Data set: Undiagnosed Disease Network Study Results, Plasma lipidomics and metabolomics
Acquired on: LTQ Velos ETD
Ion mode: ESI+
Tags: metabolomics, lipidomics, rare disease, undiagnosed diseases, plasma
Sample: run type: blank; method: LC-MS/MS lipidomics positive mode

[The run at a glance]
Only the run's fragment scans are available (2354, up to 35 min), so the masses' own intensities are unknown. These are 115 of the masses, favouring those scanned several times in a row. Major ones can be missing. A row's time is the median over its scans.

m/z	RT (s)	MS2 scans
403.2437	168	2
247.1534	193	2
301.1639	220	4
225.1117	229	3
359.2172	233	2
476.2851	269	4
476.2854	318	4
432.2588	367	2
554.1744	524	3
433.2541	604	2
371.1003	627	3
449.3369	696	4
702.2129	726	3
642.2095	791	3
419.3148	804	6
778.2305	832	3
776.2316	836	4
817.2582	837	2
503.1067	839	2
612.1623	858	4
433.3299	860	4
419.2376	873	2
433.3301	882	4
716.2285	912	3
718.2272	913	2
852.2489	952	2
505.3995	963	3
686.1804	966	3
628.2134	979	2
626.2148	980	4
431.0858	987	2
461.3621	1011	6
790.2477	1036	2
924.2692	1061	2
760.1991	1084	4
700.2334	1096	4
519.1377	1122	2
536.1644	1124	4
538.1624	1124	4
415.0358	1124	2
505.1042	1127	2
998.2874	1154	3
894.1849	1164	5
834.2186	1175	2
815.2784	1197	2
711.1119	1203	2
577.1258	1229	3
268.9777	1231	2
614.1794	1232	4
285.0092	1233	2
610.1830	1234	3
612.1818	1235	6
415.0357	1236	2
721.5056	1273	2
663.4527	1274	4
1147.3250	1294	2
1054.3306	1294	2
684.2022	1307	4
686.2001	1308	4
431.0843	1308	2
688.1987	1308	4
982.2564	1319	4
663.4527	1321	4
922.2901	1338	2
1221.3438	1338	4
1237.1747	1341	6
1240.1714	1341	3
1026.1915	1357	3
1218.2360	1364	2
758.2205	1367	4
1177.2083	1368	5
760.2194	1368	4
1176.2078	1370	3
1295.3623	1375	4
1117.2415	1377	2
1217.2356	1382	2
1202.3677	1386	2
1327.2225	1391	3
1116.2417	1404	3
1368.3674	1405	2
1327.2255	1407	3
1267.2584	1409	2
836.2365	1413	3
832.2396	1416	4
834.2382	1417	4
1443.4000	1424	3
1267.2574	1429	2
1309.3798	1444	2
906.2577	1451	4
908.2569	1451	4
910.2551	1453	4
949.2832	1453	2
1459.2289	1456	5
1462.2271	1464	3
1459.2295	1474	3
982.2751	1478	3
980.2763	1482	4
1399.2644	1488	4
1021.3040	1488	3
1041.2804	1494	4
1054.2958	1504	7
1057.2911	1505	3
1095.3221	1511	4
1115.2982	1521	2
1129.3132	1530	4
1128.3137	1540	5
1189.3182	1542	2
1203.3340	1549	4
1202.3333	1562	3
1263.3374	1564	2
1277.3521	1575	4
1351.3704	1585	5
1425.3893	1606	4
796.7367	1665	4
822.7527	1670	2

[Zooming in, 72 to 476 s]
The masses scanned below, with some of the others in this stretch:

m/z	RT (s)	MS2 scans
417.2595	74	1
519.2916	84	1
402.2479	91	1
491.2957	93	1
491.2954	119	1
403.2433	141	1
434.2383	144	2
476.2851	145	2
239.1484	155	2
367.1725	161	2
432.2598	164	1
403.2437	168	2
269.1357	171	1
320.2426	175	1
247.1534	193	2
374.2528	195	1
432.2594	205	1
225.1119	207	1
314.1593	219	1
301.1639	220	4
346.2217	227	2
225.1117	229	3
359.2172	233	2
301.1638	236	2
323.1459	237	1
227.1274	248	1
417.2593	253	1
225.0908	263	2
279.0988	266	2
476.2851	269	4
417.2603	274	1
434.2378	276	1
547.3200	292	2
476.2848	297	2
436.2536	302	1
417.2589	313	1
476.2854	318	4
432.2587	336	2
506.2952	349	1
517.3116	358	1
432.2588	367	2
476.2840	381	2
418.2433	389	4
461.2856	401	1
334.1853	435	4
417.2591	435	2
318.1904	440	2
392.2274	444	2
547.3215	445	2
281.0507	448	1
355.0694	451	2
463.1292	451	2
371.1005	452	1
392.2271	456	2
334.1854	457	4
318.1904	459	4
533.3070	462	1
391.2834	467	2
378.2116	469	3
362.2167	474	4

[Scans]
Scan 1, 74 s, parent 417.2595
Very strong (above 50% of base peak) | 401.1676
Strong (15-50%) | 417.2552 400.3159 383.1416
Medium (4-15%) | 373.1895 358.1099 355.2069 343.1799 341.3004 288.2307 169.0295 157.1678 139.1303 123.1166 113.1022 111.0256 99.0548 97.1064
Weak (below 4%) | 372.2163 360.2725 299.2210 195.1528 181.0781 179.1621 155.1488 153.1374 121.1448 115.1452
Fragments with one fitting formula: 123.1166 C9H15+, 99.0548 C4H7N2O+.

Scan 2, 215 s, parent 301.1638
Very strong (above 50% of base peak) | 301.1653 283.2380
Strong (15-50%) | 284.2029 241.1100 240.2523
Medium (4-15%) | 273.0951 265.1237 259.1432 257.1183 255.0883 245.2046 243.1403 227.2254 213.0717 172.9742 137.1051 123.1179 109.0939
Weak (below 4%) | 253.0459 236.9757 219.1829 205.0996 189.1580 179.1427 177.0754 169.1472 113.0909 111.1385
Ion formula probably C15H25O6+. This ion alone may not settle the call.

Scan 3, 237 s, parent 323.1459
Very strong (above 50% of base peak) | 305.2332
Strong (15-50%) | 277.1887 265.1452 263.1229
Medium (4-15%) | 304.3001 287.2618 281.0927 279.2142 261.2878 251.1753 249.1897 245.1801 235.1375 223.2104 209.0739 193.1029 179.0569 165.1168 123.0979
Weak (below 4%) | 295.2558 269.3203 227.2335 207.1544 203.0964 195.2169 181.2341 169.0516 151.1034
Ion formula probably C15H24NaO6+. This ion alone may not settle the call.

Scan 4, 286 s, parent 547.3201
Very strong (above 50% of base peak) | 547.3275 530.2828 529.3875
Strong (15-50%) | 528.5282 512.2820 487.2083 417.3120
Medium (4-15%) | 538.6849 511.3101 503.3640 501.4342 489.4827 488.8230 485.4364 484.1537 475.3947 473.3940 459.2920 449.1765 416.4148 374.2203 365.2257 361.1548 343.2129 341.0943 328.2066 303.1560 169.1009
Losses from the precursor: H2O + NH3 to 512.2820. Fragments with one fitting formula: 169.1009 C13H13+.

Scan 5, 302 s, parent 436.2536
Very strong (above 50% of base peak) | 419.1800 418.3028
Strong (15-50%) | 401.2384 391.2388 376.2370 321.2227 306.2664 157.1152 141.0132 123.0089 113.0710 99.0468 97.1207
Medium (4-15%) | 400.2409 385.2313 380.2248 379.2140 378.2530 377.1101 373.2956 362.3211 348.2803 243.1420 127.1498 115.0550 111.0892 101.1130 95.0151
Fragments with one fitting formula: 115.0550 C9H7+, 113.0710 C5H9N2O+.

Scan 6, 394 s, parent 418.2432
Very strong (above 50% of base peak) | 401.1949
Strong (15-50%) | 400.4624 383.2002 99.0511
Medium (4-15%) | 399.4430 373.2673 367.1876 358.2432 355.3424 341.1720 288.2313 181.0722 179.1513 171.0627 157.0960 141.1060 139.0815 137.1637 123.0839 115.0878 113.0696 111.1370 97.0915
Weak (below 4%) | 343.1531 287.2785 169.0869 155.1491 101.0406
Ion formula probably C20H36NO8+. A better scan would help confirm this.

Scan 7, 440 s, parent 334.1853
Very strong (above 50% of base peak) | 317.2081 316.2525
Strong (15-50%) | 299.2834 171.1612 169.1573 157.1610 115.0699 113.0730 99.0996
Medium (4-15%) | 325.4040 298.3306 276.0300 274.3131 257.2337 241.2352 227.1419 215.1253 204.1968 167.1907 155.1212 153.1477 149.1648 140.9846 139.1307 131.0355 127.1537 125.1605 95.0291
Composition C15H28NO7+; not identified further. A better scan would help confirm this.

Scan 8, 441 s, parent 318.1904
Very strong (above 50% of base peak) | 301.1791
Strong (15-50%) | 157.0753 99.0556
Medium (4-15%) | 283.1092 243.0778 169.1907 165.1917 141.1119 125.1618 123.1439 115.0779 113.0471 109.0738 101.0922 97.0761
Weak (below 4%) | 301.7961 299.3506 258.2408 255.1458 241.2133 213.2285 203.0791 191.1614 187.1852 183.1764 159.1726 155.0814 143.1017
Composition C15H28NO6+; not identified further. A better scan would help confirm this. Much of the strong signal is not assigned to this ion.

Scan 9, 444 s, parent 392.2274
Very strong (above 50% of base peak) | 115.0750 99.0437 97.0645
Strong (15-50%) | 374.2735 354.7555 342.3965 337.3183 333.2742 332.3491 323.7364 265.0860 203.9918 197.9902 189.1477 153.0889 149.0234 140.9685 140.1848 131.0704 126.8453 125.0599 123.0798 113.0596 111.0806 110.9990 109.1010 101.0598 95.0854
Ion formula probably C18H34NO8+. A better scan would help confirm this.
Fragment ions:
- 95.0854: C7H11+
- 97.0645: C6H9O+
- 99.0437: C5H7O2+
- 101.0598: C5H9O2+
- 109.1010: C8H13+
- 111.0806: C7H11O+
- 113.0596: C6H9O2+
- 115.0750: C6H11O2+
- 123.0798: C8H11O+
- 125.0599: C7H9O2+
- 131.0704: C6H11O3+
- 149.0234: C8H5O3+
- 189.1477: C10H21O3+

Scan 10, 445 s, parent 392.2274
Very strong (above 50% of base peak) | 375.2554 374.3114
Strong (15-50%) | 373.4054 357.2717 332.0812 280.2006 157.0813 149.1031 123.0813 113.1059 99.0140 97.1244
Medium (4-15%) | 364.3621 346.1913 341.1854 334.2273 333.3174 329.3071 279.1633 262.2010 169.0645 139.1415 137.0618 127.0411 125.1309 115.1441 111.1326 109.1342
Ion formula probably C18H34NO8+. A better scan would help confirm this.

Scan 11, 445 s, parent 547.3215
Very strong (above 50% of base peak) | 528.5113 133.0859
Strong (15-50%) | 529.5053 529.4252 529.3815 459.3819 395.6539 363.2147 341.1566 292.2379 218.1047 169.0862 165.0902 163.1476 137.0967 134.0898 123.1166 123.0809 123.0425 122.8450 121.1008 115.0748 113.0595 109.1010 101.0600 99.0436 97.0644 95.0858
Fragments with one fitting formula: 163.1476 C12H19+, 137.0967 C9H13O+, 123.1166 C9H15+, 123.0809 C8H11O+, 121.1008 C9H13+, 109.1010 C8H13+, 95.0858 C7H11+.

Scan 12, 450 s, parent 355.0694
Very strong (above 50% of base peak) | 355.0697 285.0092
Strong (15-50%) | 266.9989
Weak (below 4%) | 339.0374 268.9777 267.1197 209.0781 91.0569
Likely siloxane background ion.

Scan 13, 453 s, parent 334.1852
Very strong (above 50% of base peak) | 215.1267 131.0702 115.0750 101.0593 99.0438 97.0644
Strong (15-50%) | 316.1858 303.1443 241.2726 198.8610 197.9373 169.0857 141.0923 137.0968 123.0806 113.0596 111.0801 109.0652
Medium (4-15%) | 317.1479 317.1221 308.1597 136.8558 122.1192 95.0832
Ion formula probably C15H28NO7+. A better scan would help confirm this.
Fragment ions:
- 97.0644: C6H9O+
- 99.0438: C5H7O2+
- 101.0593: C5H9O2+
- 109.0652: C7H9O+
- 111.0801: C7H11O+
- 113.0596: C6H9O2+
- 115.0750: C6H11O2+
- 123.0806: C8H11O+
- 131.0702: C6H11O3+
- 137.0968: C9H13O+
- 169.0857: C9H13O3+
- 215.1267: C11H19O4+
- 303.1443: C14H23O7+ (CH5N lost)

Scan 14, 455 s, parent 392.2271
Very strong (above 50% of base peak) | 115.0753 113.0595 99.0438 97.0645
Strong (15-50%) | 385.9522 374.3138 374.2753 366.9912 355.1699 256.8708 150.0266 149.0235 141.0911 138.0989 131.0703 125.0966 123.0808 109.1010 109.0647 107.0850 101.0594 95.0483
Ion formula probably C18H34NO8+.
Fragment ions:
- 95.0483: C6H7O+
- 97.0645: C6H9O+
- 99.0438: C5H7O2+
- 101.0594: C5H9O2+
- 107.0850: C8H11+
- 109.0647: C7H9O+
- 109.1010: C8H13+
- 113.0595: C6H9O2+
- 115.0753: C6H11O2+
- 123.0808: C8H11O+
- 125.0966: C8H13O+
- 131.0703: C6H11O3+
- 141.0911: C8H13O2+
- 149.0235: C8H5O3+

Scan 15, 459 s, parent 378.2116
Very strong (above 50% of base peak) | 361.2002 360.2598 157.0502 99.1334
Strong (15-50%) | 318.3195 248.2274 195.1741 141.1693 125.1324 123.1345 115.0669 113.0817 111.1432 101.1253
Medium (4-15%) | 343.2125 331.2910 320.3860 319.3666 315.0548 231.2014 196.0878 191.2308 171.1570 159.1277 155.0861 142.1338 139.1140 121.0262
Fragments with one fitting formula: 155.0861 C12H11+, 125.1324 C9H17+.

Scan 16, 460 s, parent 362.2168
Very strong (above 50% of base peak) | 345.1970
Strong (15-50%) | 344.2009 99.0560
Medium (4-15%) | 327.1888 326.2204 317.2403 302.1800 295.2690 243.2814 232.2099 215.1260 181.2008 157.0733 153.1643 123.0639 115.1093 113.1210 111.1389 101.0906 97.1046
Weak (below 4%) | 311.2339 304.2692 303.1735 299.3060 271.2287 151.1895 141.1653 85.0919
Composition C17H32NO7+; not identified further. A better scan would help confirm this.

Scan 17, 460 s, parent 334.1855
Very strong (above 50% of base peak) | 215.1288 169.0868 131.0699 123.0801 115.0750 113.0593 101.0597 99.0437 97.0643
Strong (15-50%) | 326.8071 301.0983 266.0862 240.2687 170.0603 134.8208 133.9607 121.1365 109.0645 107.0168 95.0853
Ion formula probably C15H28NO7+. A better scan would help confirm this.
Fragment ions:
- 95.0853: C7H11+
- 97.0643: C6H9O+
- 99.0437: C5H7O2+
- 101.0597: C5H9O2+
- 109.0645: C7H9O+
- 113.0593: C6H9O2+
- 115.0750: C6H11O2+
- 123.0801: C8H11O+
- 131.0699: C6H11O3+
- 169.0868: C9H13O3+
- 170.0603: C11H8NO+
- 215.1288: C11H19O4+

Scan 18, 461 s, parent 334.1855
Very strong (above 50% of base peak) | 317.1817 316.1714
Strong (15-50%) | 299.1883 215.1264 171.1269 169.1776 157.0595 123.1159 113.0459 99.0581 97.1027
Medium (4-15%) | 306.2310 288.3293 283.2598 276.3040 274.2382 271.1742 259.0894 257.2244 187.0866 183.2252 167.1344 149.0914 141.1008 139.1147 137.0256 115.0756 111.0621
Ion formula probably C15H28NO7+. A better scan would help confirm this.

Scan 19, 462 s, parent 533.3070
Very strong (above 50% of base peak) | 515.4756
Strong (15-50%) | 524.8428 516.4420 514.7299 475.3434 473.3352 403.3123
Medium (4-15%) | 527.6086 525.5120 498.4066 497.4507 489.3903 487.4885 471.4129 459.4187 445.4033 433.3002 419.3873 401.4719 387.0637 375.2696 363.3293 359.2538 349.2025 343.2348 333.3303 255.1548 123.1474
Ion formula probably C30H45O8+. A better scan would help confirm this. Much of the strong signal is not assigned to this ion.

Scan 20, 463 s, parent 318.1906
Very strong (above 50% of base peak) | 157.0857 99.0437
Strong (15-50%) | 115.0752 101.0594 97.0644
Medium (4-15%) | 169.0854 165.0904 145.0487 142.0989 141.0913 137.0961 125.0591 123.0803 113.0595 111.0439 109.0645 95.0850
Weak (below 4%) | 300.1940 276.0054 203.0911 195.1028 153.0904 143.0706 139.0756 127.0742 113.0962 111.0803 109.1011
Ion C15H28NO6+, likely [M+NH4]+ of C15H24O6; structure open.
Structure candidates for C15H24O6 [M+NH4]+, most likely first:
- CC=COC1C(C2COC(C)(C)O2)OC2OC(C)(C)OC21: 11%
- none of these: 89%
Fragment ions:
- 95.0850: C7H11+
- 97.0644: C6H9O+
- 99.0437: C5H7O2+
- 101.0594: C5H9O2+
- 109.0645: C7H9O+
- 111.0439: C6H7O2+
- 113.0595: C6H9O2+
- 115.0752: C6H11O2+
- 123.0803: C8H11O+
- 125.0591: C7H9O2+
- 137.0961: C9H13O+
- 141.0913: C8H13O2+
- 145.0487: C6H9O4+
- 157.0857: C8H13O3+
- 165.0904: C10H13O2+
- 169.0854: C9H13O3+

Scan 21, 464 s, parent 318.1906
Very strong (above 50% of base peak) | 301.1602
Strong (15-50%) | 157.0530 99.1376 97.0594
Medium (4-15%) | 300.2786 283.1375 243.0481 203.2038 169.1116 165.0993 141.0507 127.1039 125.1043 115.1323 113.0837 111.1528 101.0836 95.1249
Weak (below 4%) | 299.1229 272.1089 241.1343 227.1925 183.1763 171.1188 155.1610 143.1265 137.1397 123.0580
Composition C15H28NO6+; not identified further. A better scan would help confirm this.

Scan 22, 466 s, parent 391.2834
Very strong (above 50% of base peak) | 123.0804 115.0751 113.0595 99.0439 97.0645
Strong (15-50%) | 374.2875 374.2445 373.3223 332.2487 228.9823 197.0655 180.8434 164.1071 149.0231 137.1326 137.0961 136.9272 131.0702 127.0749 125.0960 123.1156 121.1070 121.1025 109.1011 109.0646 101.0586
Ion formula probably C24H39O4+.
Structure candidates for C24H38O4 [M+H]+, most likely first:
- CC(OCCO)C1CCC2C3CCC4=CC(=O)CCC4(C)C3C(O)C(C)C12C: 6%
- Dioctyl Phthalate, CCCCCCCCOC(=O)c1ccccc1C(=O)OCCCCCCCC: 3%
- CCOC(CCO)OC1CCC2C3CCC4=CC(=O)CCC4(C)C3CCC12C: 3%
- none of these: 88%
Fragment ions:
- 97.0645: C6H9O+
- 99.0439: C5H7O2+
- 101.0586: C5H9O2+
- 109.0646: C7H9O+
- 109.1011: C8H13+
- 113.0595: C6H9O2+
- 115.0751: C6H11O2+
- 123.0804: C8H11O+
- 123.1156: C9H15+
- 125.0960: C8H13O+
- 127.0749: C7H11O2+
- 131.0702: C6H11O3+
- 137.0961: C9H13O+
- 137.1326: C10H17+
- 149.0231: C8H5O3+

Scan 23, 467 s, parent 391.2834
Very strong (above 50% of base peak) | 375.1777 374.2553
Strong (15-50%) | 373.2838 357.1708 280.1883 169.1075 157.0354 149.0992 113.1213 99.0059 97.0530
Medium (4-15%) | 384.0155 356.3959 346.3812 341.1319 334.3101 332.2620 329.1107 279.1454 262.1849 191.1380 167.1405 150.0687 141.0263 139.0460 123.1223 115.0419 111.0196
Ion formula probably C24H39O4+. A better scan would help confirm this.

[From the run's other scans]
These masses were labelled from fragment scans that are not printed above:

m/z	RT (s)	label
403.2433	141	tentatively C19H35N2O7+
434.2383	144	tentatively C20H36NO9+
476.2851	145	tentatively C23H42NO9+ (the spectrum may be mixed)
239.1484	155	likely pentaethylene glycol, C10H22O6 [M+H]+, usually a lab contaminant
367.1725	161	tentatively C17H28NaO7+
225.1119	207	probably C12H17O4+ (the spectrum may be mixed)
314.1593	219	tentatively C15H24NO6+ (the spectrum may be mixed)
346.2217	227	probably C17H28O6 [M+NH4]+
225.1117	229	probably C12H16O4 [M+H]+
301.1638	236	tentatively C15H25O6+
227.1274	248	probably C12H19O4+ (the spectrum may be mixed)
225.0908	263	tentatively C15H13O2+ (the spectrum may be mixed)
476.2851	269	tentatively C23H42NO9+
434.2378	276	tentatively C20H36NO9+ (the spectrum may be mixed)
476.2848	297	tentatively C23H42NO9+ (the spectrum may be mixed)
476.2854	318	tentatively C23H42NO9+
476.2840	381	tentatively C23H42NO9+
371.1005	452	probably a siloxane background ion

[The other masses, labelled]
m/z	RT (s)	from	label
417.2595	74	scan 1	unknown
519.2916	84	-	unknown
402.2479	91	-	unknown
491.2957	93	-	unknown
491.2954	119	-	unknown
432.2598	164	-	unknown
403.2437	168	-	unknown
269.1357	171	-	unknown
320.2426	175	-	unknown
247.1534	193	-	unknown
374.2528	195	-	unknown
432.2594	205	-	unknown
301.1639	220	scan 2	tentatively C15H25O6+
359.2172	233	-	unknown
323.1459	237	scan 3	tentatively C15H24NaO6+
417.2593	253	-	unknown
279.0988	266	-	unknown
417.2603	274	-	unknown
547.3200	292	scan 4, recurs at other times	unknown (perhaps background, or a peak's tail)
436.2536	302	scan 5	unknown
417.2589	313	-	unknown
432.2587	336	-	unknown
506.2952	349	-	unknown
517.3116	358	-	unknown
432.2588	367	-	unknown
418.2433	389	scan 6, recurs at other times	tentatively C20H36NO8+ (perhaps background, or a peak's tail)
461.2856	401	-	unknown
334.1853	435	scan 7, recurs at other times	probably C15H28NO7+ (perhaps background, or a peak's tail)
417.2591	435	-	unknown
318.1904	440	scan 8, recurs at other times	probably C15H28NO6+ (the spectrum may be mixed) (perhaps background, or a peak's tail)
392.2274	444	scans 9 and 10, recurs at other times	tentatively C18H34NO8+ (perhaps background, or a peak's tail)
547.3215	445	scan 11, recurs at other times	unknown (perhaps background, or a peak's tail)
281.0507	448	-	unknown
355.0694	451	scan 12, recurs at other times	probably a siloxane background ion (perhaps background, or a peak's tail)
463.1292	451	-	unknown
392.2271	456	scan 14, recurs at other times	tentatively C18H34NO8+ (perhaps background, or a peak's tail)
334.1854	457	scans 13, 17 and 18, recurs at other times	tentatively C15H28NO7+ (perhaps background, or a peak's tail)
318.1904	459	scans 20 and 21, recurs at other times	probably C15H24O6 [M+NH4]+ (perhaps background, or a peak's tail)
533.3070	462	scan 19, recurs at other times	tentatively C30H45O8+ (the spectrum may be mixed) (perhaps background, or a peak's tail)
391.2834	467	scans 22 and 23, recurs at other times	tentatively C24H39O4+ (perhaps background, or a peak's tail)
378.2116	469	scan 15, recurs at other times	unknown (perhaps background, or a peak's tail)
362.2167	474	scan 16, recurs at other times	probably C17H32NO7+ (perhaps background, or a peak's tail)